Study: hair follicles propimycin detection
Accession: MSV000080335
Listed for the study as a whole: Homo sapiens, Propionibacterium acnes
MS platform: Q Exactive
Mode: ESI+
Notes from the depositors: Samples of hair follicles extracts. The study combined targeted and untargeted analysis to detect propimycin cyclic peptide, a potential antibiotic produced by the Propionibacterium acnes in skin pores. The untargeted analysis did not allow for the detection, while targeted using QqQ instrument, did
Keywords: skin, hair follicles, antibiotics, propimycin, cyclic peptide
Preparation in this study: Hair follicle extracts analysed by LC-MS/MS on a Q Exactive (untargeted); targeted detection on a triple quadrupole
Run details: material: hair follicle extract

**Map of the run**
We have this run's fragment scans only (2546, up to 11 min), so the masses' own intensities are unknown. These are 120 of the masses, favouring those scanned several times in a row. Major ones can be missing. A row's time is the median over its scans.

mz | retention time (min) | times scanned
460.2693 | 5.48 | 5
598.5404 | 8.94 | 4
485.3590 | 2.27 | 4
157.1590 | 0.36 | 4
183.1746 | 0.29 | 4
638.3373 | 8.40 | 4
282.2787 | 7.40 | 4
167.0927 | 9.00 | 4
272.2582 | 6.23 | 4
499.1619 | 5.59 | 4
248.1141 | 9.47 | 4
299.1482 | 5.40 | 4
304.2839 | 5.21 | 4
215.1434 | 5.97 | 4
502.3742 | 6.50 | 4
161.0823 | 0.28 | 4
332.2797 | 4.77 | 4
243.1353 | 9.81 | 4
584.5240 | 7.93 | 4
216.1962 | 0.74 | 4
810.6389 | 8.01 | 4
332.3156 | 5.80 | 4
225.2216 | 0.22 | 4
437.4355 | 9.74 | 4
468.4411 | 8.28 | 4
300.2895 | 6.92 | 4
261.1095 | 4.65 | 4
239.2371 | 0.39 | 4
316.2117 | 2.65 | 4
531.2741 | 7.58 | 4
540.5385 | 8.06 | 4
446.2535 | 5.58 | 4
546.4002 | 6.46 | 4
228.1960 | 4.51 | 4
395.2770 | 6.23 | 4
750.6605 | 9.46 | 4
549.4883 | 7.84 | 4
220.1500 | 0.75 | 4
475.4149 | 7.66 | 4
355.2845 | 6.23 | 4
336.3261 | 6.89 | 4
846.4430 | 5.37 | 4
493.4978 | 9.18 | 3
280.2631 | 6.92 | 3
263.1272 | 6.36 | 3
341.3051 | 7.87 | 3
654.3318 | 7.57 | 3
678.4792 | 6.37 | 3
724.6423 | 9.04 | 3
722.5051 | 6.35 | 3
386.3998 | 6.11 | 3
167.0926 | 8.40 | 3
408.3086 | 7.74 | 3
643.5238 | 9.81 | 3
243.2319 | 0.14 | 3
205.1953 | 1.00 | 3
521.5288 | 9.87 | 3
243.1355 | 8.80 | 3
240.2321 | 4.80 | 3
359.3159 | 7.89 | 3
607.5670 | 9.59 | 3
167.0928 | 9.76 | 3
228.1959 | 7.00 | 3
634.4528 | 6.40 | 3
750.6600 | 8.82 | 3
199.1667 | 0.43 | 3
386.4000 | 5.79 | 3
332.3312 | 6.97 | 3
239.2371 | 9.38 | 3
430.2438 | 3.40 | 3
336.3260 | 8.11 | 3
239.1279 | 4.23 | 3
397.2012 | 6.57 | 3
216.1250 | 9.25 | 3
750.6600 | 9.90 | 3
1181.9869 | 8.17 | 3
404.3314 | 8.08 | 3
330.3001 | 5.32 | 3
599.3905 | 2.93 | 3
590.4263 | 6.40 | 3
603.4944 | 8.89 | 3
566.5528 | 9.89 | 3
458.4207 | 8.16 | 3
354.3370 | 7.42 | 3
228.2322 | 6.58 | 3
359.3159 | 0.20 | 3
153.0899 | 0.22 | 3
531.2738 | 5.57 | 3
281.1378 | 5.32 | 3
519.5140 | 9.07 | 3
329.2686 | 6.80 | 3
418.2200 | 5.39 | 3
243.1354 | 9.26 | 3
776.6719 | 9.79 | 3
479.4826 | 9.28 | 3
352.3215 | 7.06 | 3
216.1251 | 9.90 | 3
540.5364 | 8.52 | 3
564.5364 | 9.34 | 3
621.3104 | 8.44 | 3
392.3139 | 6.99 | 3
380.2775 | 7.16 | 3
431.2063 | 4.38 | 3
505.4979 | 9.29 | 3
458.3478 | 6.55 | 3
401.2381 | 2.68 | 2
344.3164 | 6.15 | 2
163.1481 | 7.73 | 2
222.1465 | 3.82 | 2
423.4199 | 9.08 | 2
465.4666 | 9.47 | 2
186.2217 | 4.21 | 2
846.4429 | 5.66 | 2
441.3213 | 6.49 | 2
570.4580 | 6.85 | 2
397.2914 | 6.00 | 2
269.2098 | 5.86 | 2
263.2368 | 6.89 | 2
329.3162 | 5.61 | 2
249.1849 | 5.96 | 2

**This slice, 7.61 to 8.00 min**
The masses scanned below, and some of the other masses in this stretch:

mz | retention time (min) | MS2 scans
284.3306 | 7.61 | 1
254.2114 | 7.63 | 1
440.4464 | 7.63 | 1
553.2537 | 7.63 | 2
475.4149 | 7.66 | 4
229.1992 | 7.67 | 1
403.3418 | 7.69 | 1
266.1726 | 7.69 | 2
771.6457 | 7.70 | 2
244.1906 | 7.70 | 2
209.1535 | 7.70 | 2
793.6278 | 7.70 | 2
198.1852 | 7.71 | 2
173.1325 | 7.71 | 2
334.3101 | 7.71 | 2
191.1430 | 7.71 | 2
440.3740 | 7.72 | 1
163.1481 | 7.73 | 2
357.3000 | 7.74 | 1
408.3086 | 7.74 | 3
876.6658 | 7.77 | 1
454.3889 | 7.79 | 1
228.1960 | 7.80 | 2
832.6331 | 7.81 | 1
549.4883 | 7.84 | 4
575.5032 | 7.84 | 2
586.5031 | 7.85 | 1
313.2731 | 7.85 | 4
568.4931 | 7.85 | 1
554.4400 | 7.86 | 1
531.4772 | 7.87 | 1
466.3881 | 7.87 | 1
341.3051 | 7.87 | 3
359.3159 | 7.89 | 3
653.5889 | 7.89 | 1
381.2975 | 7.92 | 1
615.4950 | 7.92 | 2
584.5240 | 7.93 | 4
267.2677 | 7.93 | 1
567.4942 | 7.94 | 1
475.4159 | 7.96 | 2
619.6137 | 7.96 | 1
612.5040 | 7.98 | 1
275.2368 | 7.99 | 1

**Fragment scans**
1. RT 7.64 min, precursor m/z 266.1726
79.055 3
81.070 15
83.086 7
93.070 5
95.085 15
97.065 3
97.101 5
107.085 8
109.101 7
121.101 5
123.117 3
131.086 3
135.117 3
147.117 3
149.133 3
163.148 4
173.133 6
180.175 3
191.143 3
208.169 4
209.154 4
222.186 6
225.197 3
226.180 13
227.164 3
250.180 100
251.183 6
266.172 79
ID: Ion formula probably C13H25NNaO3+.

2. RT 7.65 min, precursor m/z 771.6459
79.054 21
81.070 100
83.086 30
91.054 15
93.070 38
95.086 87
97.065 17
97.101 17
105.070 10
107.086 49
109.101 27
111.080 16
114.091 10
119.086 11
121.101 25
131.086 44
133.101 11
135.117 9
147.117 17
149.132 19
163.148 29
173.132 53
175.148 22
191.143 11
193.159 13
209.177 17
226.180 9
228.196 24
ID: Ion formula probably C47H88NaO6+.
Peaks: 193.159: C13H21O+; 191.143: C13H19O+; 175.148: C13H19+; 173.132: C13H17+; 163.148: C12H19+; 149.132: C11H17+; 147.117: C11H15+; 133.101: C10H13+; 131.086: C10H11+; 119.086: C9H11+; 111.080: C7H11O+; 109.101: C8H13+; 107.086: C8H11+; 105.070: C8H9+; 97.101: C7H13+; 97.065: C6H9O+; 95.086: C7H11+; 93.070: C7H9+; 91.054: C7H7+; 83.086: C6H11+; 81.070: C6H9+; 79.054: C6H7+

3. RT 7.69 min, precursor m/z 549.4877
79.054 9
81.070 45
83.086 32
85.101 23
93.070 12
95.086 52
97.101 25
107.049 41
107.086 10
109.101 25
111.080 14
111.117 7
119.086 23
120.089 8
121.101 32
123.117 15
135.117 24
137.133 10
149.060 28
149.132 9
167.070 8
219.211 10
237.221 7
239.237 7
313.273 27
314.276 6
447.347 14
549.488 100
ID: Ion formula probably C35H65O4+. Confidence 0.80.
Peaks: 549.488: C35H65O4+ precursor; 313.273: C19H37O3+; 239.237: C16H31O+; 237.221: C16H29O+; 219.211: C16H27+; 167.070: C9H11O3+; 149.132: C11H17+; 149.060: C9H9O2+; 137.133: C10H17+; 119.086: C9H11+; 111.117: C8H15+; 111.080: C7H11O+; 109.101: C8H13+; 107.086: C8H11+; 107.049: C7H7O+; 97.101: C7H13+; 95.086: C7H11+; 93.070: C7H9+; 85.101: C6H13+; 83.086: C6H11+; 81.070: C6H9+; 79.054: C6H7+

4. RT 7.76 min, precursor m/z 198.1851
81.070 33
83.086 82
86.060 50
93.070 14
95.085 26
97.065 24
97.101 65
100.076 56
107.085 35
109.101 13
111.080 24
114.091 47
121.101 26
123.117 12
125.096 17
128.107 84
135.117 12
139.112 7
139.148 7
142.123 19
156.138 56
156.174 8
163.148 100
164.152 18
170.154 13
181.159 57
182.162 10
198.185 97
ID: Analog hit: 3-hydroxylauric acid | CCCCCCCCCC(O)CC(=O)O | [M+H-H2O]+ | delta -0.9840 | +HN -O. (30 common, 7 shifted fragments) That gives C12H24NO+. Suggests O replaced by NH (such as acid to amide). Treat the relationship as a lead only.
Peaks: 198.185: C12H24NO+ precursor; 181.159: C12H21O+; 163.148: C12H19+; 156.174: C10H22N+; 156.138: C9H18NO+; 142.123: C8H16NO+; 139.148: C10H19+; 139.112: C9H15O+; 128.107: C7H14NO+; 125.096: C8H13O+; 114.091: C6H12NO+; 111.080: C7H11O+; 109.101: C8H13+; 107.085: C8H11+; 100.076: C5H10NO+; 97.101: C7H13+; 97.065: C6H9O+; 95.085: C7H11+; 93.070: C7H9+; 83.086: C6H11+; 81.070: C6H9+

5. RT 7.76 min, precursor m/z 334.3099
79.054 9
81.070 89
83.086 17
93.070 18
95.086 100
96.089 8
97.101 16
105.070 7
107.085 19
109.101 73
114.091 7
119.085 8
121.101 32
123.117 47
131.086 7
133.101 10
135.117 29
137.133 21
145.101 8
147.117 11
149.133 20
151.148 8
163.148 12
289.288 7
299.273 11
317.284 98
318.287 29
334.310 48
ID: Ion formula probably C22H40NO+. Confidence 0.80.
Peaks: 334.310: C22H40NO+ precursor; 317.284: C22H37O+; 299.273: C22H35+; 289.288: C21H37+; 163.148: C12H19+; 151.148: C11H19+; 149.133: C11H17+; 147.117: C11H15+; 145.101: C11H13+; 137.133: C10H17+; 133.101: C10H13+; 131.086: C10H11+; 119.085: C9H11+; 114.091: C6H12NO+; 109.101: C8H13+; 107.085: C8H11+; 105.070: C8H9+; 97.101: C7H13+; 95.086: C7H11+; 93.070: C7H9+; 83.086: C6H11+; 81.070: C6H9+; 79.054: C6H7+

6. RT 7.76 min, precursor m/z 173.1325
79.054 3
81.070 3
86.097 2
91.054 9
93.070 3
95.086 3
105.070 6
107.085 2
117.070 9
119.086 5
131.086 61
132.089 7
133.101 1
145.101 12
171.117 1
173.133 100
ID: Composition C13H17+; not identified further. Confidence 0.99.
Peaks: 173.133: C13H17+ precursor; 145.101: C11H13+; 131.086: C10H11+; 119.086: C9H11+; 117.070: C9H9+; 105.070: C8H9+; 95.086: C7H11+; 93.070: C7H9+; 91.054: C7H7+; 81.070: C6H9+; 79.054: C6H7+

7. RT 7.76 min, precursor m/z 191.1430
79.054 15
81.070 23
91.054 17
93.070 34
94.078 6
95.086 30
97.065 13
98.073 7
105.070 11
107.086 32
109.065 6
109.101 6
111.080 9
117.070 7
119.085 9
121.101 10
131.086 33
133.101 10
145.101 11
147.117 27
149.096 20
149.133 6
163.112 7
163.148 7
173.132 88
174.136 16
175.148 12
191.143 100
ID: Composition C13H19O+; not identified further. Confidence 1.00.
Peaks: 191.143: C13H19O+ precursor; 173.132: C13H17+; 163.148: C12H19+; 163.112: C11H15O+; 149.133: C11H17+; 149.096: C10H13O+; 147.117: C11H15+; 145.101: C11H13+; 133.101: C10H13+; 131.086: C10H11+; 119.085: C9H11+; 117.070: C9H9+; 111.080: C7H11O+; 109.101: C8H13+; 109.065: C7H9O+; 107.086: C8H11+; 105.070: C8H9+; 97.065: C6H9O+; 95.086: C7H11+; 93.070: C7H9+; 91.054: C7H7+; 81.070: C6H9+; 79.054: C6H7+

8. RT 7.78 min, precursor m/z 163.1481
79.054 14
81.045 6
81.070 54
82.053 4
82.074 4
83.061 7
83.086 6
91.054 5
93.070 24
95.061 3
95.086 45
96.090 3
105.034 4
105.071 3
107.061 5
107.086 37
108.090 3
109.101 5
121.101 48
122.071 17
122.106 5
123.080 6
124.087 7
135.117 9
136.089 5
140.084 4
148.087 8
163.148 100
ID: Composition C12H19+; not identified further. Confidence 1.00.
Peaks: 163.148: C12H19+ precursor; 109.101: C8H13+; 107.086: C8H11+; 95.086: C7H11+; 93.070: C7H9+; 91.054: C7H7+; 83.086: C6H11+; 81.070: C6H9+; 79.054: C6H7+

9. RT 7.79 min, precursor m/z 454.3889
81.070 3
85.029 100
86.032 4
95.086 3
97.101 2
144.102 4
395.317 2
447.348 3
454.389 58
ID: CAR 20:1, C27H51NO4, [M+H]+; acylcarnitine by its class-specific fragments. Double-bond position and branching are not determined.
Peaks: 454.389: C27H52NO4+ precursor; 85.029: C4H5O2+

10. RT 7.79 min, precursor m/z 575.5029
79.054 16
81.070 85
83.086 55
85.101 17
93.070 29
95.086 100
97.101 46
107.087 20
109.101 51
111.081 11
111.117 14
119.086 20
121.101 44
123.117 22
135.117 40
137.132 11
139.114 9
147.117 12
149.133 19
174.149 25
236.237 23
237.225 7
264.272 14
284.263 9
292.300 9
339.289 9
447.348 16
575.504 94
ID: C37H67O4+; most likely C37H68O5 as [M+H-H2O]+. No structure assigned. Confidence 0.89. Class: Glycerolipids.
Peaks: 575.504: C37H67O4+ precursor; 447.348: C28H47O4+; 339.289: C21H39O3+; 149.133: C11H17+; 147.117: C11H15+; 137.132: C10H17+; 119.086: C9H11+; 111.117: C8H15+; 111.081: C7H11O+; 109.101: C8H13+; 97.101: C7H13+; 95.086: C7H11+; 93.070: C7H9+; 85.101: C6H13+; 83.086: C6H11+; 81.070: C6H9+; 79.054: C6H7+

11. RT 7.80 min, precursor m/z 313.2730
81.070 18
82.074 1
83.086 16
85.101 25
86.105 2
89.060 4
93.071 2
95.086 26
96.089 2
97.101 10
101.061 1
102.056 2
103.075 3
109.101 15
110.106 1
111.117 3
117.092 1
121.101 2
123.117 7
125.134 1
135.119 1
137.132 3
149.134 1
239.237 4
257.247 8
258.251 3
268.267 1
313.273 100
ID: Composition C19H37O3+; not identified further. Confidence 1.00. Class: Glycerolipids. May be an in-source fragment.
Peaks: 313.273: C19H37O3+ precursor; 257.247: C16H33O2+; 239.237: C16H31O+; 137.132: C10H17+; 111.117: C8H15+; 109.101: C8H13+; 103.075: C5H11O2+; 97.101: C7H13+; 95.086: C7H11+; 93.071: C7H9+; 85.101: C6H13+; 83.086: C6H11+; 81.070: C6H9+

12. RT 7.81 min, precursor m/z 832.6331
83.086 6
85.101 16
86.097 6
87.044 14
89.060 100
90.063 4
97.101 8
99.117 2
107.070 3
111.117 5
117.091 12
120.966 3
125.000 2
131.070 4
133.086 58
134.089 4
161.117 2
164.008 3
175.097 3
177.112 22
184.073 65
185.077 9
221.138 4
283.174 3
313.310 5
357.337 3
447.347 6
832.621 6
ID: By mass alone: 97.101 C7H13+, 89.060 C4H9O2+, 87.044 C4H7O2+, 86.097 C5H12N+, 85.101 C6H13+, 83.086 C6H11+. Often a marker: 89.060 (polyethylene glycol unit); isomers are possible. No confident formula. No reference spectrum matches.

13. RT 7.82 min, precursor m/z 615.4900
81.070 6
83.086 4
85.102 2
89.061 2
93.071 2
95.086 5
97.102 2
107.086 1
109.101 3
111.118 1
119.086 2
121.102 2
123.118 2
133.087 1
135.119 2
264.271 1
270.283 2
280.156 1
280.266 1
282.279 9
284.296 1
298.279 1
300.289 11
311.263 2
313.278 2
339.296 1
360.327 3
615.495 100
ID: Elutes with scan 10, and together they fit one molecule, C37H68O5, as [M+H-H2O]+ there and [M+Na]+ here. From this scan alone: By mass alone: 119.086 C9H11+, 111.118 C8H15+, 109.101 C8H13+, 107.086 C8H11+, 97.102 C7H13+, 95.086 C7H11+, 93.071 C7H9+, 89.061 C4H9O2+, 85.102 C6H13+, 83.086 C6H11+, 81.070 C6H9+. Often a marker: 89.061 (polyethylene glycol unit); isomers are possible. No confident formula. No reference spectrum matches.

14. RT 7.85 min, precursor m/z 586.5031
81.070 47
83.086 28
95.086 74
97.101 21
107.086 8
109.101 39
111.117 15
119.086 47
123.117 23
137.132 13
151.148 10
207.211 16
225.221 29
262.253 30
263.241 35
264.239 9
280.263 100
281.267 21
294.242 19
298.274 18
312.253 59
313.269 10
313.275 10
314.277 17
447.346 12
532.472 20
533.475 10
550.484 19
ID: Composition C34H68NO6+; not identified further. Confidence 0.99.
Peaks: 550.484: C34H64NO4+; 533.475: C31H65O6+; 532.472: C34H62NO3+; 313.275: C19H37O3+; 312.253: C18H34NO3+; 298.274: C18H36NO2+; 294.242: C18H32NO2+; 280.263: C18H34NO+; 262.253: C18H32N+; 225.221: C15H29O+; 207.211: C15H27+; 151.148: C11H19+; 137.132: C10H17+; 119.086: C9H11+; 111.117: C8H15+; 109.101: C8H13+; 107.086: C8H11+; 97.101: C7H13+; 95.086: C7H11+; 83.086: C6H11+; 81.070: C6H9+

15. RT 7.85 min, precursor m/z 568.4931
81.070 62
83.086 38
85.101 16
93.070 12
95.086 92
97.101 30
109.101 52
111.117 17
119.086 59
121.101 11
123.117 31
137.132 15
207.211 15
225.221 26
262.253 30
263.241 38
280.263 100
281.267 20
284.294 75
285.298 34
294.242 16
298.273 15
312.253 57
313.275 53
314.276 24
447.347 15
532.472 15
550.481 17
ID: C34H66NO5+; most likely C34H65NO5 as [M+H]+. No structure assigned. Confidence 0.96.
Peaks: 550.481: C34H64NO4+; 532.472: C34H62NO3+; 313.275: C19H37O3+; 312.253: C18H34NO3+; 298.273: C18H36NO2+; 294.242: C18H32NO2+; 284.294: C18H38NO+; 280.263: C18H34NO+; 262.253: C18H32N+; 225.221: C15H29O+; 207.211: C15H27+; 137.132: C10H17+; 119.086: C9H11+; 111.117: C8H15+; 109.101: C8H13+; 97.101: C7H13+; 95.086: C7H11+; 93.070: C7H9+; 85.101: C6H13+; 83.086: C6H11+; 81.070: C6H9+

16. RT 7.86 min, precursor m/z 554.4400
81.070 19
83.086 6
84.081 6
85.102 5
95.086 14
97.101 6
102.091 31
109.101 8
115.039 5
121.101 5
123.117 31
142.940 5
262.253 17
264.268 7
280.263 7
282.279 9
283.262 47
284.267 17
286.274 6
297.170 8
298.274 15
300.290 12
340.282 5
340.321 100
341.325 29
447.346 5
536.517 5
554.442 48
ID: Composition C32H60NO6+; not identified further. Confidence 0.96. Class: Fatty Acyls.
Peaks: 554.442: C32H60NO6+ precursor; 340.321: C21H42NO2+; 300.290: C18H38NO2+; 298.274: C18H36NO2+; 297.170: C16H25O5+; 286.274: C17H36NO2+; 283.262: C18H35O2+; 282.279: C18H36NO+; 280.263: C18H34NO+; 264.268: C18H34N+; 262.253: C18H32N+; 115.039: C5H7O3+; 109.101: C8H13+; 102.091: C5H12NO+; 97.101: C7H13+; 95.086: C7H11+; 84.081: C5H10N+; 83.086: C6H11+; 81.070: C6H9+

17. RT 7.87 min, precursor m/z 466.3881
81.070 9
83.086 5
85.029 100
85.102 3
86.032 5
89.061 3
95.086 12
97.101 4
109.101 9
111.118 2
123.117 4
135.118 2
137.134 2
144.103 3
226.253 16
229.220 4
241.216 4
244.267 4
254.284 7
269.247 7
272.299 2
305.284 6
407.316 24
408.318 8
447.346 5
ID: [M+H]+ of CAR 21:2, C28H51NO4 (rule-based lipid annotation). The chain is known only by its carbons and double bonds.
Peaks: 407.316: C25H43O4+; 305.284: C21H37O+; 269.247: C17H33O2+; 254.284: C17H36N+; 226.253: C15H32N+; 109.101: C8H13+; 97.101: C7H13+; 95.086: C7H11+; 85.029: C4H5O2+; 83.086: C6H11+; 81.070: C6H9+

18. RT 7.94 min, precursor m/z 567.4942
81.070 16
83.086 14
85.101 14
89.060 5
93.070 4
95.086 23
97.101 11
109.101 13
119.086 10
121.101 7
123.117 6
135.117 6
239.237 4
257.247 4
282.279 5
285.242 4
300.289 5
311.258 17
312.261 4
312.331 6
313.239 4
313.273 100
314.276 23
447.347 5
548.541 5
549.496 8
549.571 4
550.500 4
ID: By mass alone: 119.086 C9H11+, 109.101 C8H13+, 97.101 C7H13+, 95.086 C7H11+, 89.060 C4H9O2+, 85.101 C6H13+, 83.086 C6H11+, 81.070 C6H9+. No confident formula. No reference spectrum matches.

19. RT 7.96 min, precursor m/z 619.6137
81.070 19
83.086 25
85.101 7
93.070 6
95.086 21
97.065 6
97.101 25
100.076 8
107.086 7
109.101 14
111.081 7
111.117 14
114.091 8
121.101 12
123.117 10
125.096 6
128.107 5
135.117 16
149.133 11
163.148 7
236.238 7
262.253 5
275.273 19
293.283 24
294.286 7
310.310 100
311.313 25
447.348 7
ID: Ion formula probably C40H79N2O2+. Confidence 0.80. Class: Fatty Acyls.
Peaks: 310.310: C20H40NO+; 293.283: C20H37O+; 275.273: C20H35+; 262.253: C18H32N+; 236.238: C16H30N+; 163.148: C12H19+; 149.133: C11H17+; 128.107: C7H14NO+; 125.096: C8H13O+; 114.091: C6H12NO+; 111.117: C8H15+; 111.081: C7H11O+; 109.101: C8H13+; 107.086: C8H11+; 100.076: C5H10NO+; 97.101: C7H13+; 97.065: C6H9O+; 95.086: C7H11+; 93.070: C7H9+; 85.101: C6H13+; 83.086: C6H11+; 81.070: C6H9+

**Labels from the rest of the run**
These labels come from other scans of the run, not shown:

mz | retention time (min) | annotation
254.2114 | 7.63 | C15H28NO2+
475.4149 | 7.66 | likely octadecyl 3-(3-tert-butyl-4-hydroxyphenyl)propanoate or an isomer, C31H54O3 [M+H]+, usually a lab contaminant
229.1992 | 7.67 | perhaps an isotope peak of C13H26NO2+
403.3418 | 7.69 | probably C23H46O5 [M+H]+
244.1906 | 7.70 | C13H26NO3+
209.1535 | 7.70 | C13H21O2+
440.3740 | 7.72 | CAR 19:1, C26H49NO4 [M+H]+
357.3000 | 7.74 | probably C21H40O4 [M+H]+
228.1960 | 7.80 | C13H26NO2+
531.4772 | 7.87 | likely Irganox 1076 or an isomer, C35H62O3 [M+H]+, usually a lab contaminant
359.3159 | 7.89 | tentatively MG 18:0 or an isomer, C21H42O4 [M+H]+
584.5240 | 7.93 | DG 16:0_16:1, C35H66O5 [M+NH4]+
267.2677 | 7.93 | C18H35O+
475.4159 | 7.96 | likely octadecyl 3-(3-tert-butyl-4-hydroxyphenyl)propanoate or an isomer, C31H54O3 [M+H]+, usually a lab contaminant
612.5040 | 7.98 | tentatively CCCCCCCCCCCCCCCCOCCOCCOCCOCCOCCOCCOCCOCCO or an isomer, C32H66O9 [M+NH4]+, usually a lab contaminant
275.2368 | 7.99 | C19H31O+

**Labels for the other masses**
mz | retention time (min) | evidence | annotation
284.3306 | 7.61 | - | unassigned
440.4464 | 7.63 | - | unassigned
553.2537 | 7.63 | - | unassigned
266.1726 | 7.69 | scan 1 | tentatively C13H25NNaO3+
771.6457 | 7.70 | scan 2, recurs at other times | tentatively C47H88NaO6+ (perhaps background, or a peak's tail)
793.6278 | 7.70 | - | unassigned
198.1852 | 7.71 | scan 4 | C12H24NO+
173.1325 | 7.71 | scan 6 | C13H17+
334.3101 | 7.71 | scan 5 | tentatively C22H40NO+
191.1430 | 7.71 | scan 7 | C13H19O+
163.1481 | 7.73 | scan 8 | C12H19+
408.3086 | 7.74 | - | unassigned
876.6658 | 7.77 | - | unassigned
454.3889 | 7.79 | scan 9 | CAR 20:1, C27H51NO4 [M+H]+
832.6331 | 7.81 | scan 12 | unassigned
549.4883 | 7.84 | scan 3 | tentatively C35H65O4+
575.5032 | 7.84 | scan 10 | probably C37H68O5 [M+H-H2O]+
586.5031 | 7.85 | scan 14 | C34H68NO6+
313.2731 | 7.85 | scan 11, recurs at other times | C19H37O3+ (perhaps background, or a peak's tail)
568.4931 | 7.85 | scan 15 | probably C34H65NO5 [M+H]+
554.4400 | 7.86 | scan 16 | C32H60NO6+
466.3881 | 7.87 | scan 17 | CAR 21:2, C28H51NO4 [M+H]+
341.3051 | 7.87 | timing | probably [M+H-H2O]+ of the molecule that gives 359.3159 (tentatively MG 18:0 or an isomer)
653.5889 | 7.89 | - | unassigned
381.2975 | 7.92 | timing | probably [M+Na]+ of the molecule that gives 359.3159 (tentatively MG 18:0 or an isomer)
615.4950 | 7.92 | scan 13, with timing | probably [M+Na]+ of the molecule that gives 575.5032 (C37H68O5)
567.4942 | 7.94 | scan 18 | unassigned
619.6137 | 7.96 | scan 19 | tentatively C40H79N2O2+

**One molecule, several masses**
- At 7.84 min, 2 masses probably come from one molecule, C37H68O5: 575.5032 [M+H-H2O]+ and 615.4950 [M+Na]+.
- At 7.89 min, 3 masses probably come from one molecule, tentatively MG 18:0 or an isomer (C21H42O4): 359.3159 [M+H]+, 381.2975 [M+Na]+ and 341.3051 [M+H-H2O]+.